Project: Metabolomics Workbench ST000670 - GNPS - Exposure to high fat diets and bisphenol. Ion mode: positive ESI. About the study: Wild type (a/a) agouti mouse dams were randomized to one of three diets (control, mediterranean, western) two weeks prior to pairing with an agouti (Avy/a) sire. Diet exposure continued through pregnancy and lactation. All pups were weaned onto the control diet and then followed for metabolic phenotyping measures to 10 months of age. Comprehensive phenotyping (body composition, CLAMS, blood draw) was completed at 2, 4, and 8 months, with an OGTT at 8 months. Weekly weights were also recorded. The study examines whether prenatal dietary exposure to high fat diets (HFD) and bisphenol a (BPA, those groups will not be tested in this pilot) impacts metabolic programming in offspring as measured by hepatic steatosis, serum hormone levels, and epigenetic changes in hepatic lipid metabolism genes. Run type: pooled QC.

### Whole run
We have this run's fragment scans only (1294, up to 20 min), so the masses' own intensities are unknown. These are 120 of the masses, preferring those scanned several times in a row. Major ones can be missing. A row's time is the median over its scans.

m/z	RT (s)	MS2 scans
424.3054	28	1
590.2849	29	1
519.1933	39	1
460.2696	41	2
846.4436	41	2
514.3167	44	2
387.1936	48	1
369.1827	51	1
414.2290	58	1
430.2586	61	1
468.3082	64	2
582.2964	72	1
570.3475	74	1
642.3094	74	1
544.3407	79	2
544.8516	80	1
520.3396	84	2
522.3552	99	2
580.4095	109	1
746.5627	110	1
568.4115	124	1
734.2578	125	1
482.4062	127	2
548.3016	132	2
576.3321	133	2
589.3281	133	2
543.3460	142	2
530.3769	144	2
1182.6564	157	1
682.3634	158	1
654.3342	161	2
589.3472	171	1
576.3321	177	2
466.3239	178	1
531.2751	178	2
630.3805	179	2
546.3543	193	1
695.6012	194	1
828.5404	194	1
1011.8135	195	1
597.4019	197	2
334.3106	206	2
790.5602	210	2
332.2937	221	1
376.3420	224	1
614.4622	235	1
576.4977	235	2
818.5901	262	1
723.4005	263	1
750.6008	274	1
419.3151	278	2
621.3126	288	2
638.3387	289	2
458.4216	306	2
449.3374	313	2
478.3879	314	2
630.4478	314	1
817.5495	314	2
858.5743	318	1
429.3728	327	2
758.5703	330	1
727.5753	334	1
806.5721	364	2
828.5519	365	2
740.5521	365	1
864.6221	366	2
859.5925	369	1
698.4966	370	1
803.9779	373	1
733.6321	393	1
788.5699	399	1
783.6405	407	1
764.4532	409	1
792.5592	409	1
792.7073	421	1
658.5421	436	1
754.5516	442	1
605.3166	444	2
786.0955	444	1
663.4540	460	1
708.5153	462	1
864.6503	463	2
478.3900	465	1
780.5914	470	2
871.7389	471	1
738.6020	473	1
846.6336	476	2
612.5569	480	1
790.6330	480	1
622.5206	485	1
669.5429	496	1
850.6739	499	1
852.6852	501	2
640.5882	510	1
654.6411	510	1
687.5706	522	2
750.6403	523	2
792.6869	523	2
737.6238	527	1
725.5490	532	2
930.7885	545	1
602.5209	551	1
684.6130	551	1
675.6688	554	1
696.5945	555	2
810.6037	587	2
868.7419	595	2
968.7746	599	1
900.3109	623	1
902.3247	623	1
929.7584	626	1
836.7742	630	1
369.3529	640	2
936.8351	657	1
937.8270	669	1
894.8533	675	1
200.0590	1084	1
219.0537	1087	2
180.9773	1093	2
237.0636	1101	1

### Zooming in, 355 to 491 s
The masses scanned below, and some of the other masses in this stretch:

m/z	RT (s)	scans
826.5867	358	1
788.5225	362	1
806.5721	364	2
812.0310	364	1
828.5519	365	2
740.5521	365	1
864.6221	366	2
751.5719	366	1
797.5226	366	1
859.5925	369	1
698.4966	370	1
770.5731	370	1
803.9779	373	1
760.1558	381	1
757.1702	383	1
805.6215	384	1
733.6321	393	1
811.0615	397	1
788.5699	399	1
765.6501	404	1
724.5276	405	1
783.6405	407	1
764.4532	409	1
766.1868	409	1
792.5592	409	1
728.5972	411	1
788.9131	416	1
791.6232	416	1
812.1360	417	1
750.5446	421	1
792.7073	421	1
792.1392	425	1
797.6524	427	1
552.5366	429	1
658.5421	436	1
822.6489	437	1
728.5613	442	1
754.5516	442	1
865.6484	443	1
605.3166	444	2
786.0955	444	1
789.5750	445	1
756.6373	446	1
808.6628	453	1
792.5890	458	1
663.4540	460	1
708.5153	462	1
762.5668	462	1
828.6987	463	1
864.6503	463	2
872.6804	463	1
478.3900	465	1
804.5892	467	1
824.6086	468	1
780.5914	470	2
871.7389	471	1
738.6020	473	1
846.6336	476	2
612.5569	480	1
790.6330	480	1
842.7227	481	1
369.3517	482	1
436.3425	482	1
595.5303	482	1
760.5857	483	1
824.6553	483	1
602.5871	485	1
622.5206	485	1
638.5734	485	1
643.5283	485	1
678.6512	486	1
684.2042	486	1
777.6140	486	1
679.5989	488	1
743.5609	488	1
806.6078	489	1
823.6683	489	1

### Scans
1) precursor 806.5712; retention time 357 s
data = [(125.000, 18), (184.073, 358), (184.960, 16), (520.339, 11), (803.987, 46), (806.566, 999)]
phosphatidylcholine; PC 38:6; C46H80NO8P; [M+H]+.
Peaks:
- m/z 125.000 C2H6O4P+
- m/z 184.073 C5H15NO4P+
- m/z 806.566 precursor

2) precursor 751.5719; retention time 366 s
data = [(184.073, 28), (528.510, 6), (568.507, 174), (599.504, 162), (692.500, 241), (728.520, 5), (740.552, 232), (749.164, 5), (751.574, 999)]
C41H81N2NaO6P+; most likely C41H81N2O6P as [M+Na]+. No structure assigned. Class: Sphingolipids.
Peaks:
- m/z 692.500 C38H72NNaO6P+ (C3H9N lost)
- m/z 751.574 precursor

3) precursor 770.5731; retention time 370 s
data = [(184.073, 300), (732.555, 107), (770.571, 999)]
C43H81NO8P+; most likely C43H80NO8P as [M+H]+. No structure assigned.
Peaks:
- m/z 184.073 C5H15NO4P+
- m/z 732.555 C40H79NO8P+ (C3H2 lost)
- m/z 770.571 precursor

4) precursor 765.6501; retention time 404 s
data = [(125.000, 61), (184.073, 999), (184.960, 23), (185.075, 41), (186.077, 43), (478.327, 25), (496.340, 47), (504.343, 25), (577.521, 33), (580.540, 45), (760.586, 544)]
Lipid PC O-34:0 (C42H86NO7P, [M+NH4]+); chains and positions are not fixed.
Peaks:
- m/z 125.000 C2H6O4P+
- m/z 184.073 C5H15NO4P+
- m/z 186.077 C8H12NO4+
- m/z 496.340 C24H51NO7P+

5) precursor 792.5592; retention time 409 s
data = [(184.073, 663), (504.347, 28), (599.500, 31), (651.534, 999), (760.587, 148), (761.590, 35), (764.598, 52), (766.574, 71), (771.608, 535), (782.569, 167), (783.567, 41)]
Composition C45H79NO8P+; not identified further.
Peaks:
- m/z 184.073 C5H15NO4P+
- m/z 651.534 C43H71O4+

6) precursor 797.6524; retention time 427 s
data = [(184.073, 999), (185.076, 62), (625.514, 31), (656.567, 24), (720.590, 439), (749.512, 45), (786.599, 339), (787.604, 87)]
Composition C46H90N2O6P+; not identified further. Class: Sphingolipids.
Peaks:
- m/z 184.073 C5H15NO4P+

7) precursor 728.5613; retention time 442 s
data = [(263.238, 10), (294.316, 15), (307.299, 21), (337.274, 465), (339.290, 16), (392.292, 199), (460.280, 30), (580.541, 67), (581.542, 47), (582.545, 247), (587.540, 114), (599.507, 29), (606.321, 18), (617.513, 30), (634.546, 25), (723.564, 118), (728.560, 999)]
C41H79NO7P+; most likely C41H78NO7P as [M+H]+. No structure assigned.
Peaks:
- m/z 307.299 C21H39O+
- m/z 337.274 C21H37O3+
- m/z 460.280 C23H43NO6P+
- m/z 582.545 C36H72NO4+
- m/z 587.540 C39H71O3+
- m/z 599.507 C39H67O4+
- m/z 728.560 precursor

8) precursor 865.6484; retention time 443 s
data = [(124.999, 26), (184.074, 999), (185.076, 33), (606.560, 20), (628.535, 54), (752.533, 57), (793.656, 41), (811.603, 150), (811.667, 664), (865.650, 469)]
Ion formula probably C49H90N2O8P+.
Peaks:
- m/z 184.074 C5H15NO4P+
- m/z 752.533 C46H75NO5P+
- m/z 865.650 precursor

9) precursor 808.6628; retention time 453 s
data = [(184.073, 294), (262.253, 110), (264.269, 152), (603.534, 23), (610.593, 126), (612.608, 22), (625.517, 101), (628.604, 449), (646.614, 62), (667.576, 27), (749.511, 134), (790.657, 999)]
C48H90NO8+; most likely C48H89NO8 as [M+H]+. No structure assigned.
Peaks:
- m/z 262.253 C18H32N+
- m/z 264.269 C18H34N+
- m/z 610.593 C42H76NO+
- m/z 628.604 C42H78NO2+
- m/z 646.614 C42H80NO3+
- m/z 790.657 C48H88NO7+ (H2O lost)

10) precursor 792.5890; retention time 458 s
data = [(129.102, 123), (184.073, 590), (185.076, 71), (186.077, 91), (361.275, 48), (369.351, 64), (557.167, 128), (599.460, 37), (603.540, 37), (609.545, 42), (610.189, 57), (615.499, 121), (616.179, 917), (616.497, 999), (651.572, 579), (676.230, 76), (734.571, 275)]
Formula only (level 4): ion C46H83NO7P+; adduct uncertain.
Peaks:
- m/z 184.073 C5H15NO4P+
- m/z 361.275 C23H37O3+
- m/z 369.351 C27H45+
- m/z 651.572 C44H75O3+

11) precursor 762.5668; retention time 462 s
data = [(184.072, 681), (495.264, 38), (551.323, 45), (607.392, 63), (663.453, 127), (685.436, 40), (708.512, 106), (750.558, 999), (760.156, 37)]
Likely the lipid PS O-35:1 (C41H80NO9P, [M+H]+).
Peaks:
- m/z 184.072 C5H15NO4P+
- m/z 607.392 C31H60O9P+
- m/z 708.512 C37H75NO9P+ (C4H6 lost)

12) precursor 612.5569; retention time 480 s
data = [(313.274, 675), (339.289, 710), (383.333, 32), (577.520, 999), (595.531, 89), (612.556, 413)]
[M+NH4]+ of DG 16:0_18:1, C37H70O5 (rule-based lipid annotation).
Peaks:
- m/z 313.274 C19H37O3+
- m/z 339.289 C21H39O3+
- m/z 577.520 C37H69O4+ (H2O + NH3 lost)
- m/z 595.531 C37H71O5+ (NH3 lost)
- m/z 612.556 precursor

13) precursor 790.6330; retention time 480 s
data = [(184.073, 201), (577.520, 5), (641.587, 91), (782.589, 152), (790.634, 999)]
Composition C44H89NO8P+; not identified further. Class: Glycerophospholipids.
Peaks:
- m/z 184.073 C5H15NO4P+
- m/z 641.587 C43H77O3+
- m/z 790.634 precursor

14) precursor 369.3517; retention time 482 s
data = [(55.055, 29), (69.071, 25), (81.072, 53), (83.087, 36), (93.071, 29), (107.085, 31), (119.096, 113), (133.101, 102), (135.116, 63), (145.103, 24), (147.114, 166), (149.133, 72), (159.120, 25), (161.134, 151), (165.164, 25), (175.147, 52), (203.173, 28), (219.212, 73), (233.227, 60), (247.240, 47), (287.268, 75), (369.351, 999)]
Composition C27H45+; not identified further.
Peaks:
- m/z 55.055 C4H7+
- m/z 69.071 C5H9+
- m/z 93.071 C7H9+
- m/z 107.085 C8H11+
- m/z 133.101 C10H13+
- m/z 135.116 C10H15+
- m/z 149.133 C11H17+
- m/z 161.134 C12H17+
- m/z 165.164 C12H21+
- m/z 175.147 C13H19+
- m/z 219.212 C16H27+
- m/z 233.227 C17H29+
- m/z 247.240 C18H31+
- m/z 369.351 precursor

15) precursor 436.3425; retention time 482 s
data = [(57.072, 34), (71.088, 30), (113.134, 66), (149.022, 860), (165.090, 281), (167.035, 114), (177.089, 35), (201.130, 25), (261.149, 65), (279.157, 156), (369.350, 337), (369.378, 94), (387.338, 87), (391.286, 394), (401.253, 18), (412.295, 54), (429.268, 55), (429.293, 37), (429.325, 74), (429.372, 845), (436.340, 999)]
Ion formula probably C26H46NO4+. This spectrum alone may not be enough to confirm it.
Peaks:
- m/z 113.134 C8H17+
- m/z 149.022 C8H5O3+
- m/z 165.090 C10H13O2+
- m/z 167.035 C8H7O4+
- m/z 279.157 C16H23O4+
- m/z 391.286 C24H39O4+ (C2H7N lost)
- m/z 436.340 precursor

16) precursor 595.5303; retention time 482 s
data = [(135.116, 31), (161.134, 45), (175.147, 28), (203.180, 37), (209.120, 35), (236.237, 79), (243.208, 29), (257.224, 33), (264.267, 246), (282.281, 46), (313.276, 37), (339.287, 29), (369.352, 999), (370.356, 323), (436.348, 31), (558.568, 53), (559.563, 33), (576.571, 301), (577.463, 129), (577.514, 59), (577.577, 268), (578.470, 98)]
Appears at about the same time as scan 12, and the two masses fit one molecule, C37H70O5, as [M+NH4]+ there and [M+H]+ here. The ion is then C37H71O5+.

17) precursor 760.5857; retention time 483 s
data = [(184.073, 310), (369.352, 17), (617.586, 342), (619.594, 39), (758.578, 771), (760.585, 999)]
Composition C42H83NO8P+; not identified further.

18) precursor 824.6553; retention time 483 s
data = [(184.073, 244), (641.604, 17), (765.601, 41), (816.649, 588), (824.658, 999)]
Ion formula probably C48H91NO7P+.

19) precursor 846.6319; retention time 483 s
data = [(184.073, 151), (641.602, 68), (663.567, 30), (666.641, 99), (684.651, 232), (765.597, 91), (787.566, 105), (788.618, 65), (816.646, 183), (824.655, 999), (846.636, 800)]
Ion formula probably C48H90NNaO7P+. This scan alone may not settle the call.

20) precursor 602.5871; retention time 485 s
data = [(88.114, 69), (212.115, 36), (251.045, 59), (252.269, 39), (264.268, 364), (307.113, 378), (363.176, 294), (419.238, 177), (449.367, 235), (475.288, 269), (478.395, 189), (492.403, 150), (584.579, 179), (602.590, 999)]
Ion formula probably C40H76NO2+. This scan alone may not settle the call.

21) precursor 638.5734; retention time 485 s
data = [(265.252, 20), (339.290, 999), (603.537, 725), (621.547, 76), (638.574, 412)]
Fragments are those of a diacylglycerol. Mass fits DG 18:1_18:1, C39H72O5, as [M+NH4]+.
Peaks:
- m/z 339.290 C21H39O3+
- m/z 603.537 C39H71O4+ (H2O + NH3 lost)
- m/z 621.547 C39H73O5+ (NH3 lost)
- m/z 638.574 precursor

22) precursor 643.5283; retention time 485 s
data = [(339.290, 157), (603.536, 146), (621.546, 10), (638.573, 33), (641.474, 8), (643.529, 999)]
Elutes with scan 21, and together they fit one molecule, C39H72O5, as [M+NH4]+ there and [M+Na]+ here. So this ion is probably C39H72NaO5+.
Peaks:
- m/z 339.290 C21H39O3+
- m/z 643.529 precursor

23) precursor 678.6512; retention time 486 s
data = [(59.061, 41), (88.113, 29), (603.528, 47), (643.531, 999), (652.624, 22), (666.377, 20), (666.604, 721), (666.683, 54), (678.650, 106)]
Likely inorganic or metal-containing ion.

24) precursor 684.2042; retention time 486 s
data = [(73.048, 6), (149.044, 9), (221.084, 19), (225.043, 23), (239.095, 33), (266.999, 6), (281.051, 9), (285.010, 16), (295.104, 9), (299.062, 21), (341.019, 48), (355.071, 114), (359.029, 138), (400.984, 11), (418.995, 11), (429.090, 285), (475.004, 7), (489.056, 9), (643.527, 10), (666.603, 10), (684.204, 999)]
Likely siloxane background ion.

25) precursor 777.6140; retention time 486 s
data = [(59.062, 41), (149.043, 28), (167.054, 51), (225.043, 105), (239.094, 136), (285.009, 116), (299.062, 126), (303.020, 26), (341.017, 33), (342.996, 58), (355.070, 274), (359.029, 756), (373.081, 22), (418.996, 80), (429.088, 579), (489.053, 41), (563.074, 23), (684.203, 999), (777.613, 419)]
Likely siloxane background ion.

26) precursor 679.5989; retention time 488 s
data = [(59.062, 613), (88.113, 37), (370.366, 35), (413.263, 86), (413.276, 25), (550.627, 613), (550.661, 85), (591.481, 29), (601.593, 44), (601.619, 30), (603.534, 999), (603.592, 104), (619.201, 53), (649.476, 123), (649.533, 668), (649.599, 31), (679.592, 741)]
Composition C41H79N2O5+; not identified further. Another ion of the same compound would help confirm this.
Peaks:
- m/z 59.062 C2H7N2+
- m/z 603.534 C39H71O4+ (C2H8N2O lost)
- m/z 679.592 precursor

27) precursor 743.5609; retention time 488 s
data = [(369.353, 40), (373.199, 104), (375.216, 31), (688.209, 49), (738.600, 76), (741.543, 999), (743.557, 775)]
Formula candidates: C49H75O5+ 0.15. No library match.

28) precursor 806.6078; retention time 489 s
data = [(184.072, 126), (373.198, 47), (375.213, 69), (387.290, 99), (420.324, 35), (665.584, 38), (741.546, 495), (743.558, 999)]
Ion formula probably C45H86NNaO7P+. Another ion of the same compound would help confirm this.

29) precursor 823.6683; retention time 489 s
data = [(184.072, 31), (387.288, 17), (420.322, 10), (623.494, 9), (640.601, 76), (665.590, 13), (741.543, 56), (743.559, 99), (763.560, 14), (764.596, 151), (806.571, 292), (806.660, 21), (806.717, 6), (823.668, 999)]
Composition C46H93N2NaO6P+; not identified further.

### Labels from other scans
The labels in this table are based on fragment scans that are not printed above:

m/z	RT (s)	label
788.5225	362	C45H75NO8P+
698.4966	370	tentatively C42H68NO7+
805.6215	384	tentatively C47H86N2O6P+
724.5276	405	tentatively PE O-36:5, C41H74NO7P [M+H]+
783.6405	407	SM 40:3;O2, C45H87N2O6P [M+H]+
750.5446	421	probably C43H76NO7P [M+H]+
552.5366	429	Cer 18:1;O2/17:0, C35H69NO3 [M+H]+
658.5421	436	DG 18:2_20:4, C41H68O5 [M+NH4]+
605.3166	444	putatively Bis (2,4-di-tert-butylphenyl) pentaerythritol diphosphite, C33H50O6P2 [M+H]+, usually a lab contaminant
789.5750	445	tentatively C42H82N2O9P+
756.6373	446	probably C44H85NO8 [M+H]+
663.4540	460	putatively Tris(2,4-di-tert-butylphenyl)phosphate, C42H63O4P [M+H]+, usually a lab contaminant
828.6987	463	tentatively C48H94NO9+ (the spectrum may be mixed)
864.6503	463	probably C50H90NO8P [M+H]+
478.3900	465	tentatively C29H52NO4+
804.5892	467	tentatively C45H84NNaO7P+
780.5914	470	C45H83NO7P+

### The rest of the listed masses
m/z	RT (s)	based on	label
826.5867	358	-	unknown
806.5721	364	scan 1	PC 38:6, C46H80NO8P [M+H]+
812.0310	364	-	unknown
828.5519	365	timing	probably [M+Na]+ of the molecule that gives 806.5721 (PC 38:6)
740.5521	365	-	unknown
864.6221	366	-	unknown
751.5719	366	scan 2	probably C41H81N2O6P [M+Na]+
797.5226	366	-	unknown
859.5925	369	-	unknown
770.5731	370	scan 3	probably C43H80NO8P [M+H]+
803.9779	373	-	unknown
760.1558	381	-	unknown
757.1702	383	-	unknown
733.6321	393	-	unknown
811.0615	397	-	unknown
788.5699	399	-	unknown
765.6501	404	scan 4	PC O-34:0, C42H86NO7P [M+NH4]+
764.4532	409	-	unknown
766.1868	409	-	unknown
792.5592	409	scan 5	C45H79NO8P+
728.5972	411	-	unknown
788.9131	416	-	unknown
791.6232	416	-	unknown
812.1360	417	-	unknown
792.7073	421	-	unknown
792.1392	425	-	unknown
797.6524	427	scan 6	C46H90N2O6P+
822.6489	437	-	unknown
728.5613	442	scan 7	probably C41H78NO7P [M+H]+
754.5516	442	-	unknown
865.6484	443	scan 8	tentatively C49H90N2O8P+
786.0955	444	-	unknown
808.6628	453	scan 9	probably C48H89NO8 [M+H]+
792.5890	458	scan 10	C46H83NO7P+
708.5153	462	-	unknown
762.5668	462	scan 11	likely PS O-35:1, C41H80NO9P [M+H]+
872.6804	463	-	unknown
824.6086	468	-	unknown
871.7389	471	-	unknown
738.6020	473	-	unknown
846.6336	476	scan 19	tentatively C48H90NNaO7P+
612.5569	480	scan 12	DG 16:0_18:1, C37H70O5 [M+NH4]+
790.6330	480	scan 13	C44H89NO8P+
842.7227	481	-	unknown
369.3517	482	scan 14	C27H45+
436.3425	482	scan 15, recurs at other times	tentatively C26H46NO4+ (perhaps background, or a peak's tail)
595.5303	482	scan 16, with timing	probably [M+H]+ of the molecule that gives 612.5569 (DG 16:0_18:1)
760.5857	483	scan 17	probably C42H83NO8P+
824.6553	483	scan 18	tentatively C48H91NO7P+
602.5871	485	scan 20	tentatively C40H76NO2+
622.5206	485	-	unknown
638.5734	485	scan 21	DG 18:1_18:1, C39H72O5 [M+NH4]+
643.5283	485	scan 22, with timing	probably [M+Na]+ of the molecule that gives 638.5734 (DG 18:1_18:1)
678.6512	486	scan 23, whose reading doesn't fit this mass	unknown
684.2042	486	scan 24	probably a siloxane background ion
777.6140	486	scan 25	probably a siloxane background ion
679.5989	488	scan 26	probably C41H79N2O5+
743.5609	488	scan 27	unknown
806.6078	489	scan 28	tentatively C45H86NNaO7P+
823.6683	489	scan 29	probably C46H93N2NaO6P+

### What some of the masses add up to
- At 364 s, 2 masses probably come from one molecule, PC 38:6 (C46H80NO8P): 806.5721 [M+H]+ and 828.5519 [M+Na]+.
- At 480 s, 2 masses probably come from one molecule, DG 16:0_18:1 (C37H70O5): 612.5569 [M+NH4]+ and 595.5303 [M+H]+.
- At 485 s, 2 masses probably come from one molecule, DG 18:1_18:1 (C39H72O5): 638.5734 [M+NH4]+ and 643.5283 [M+Na]+.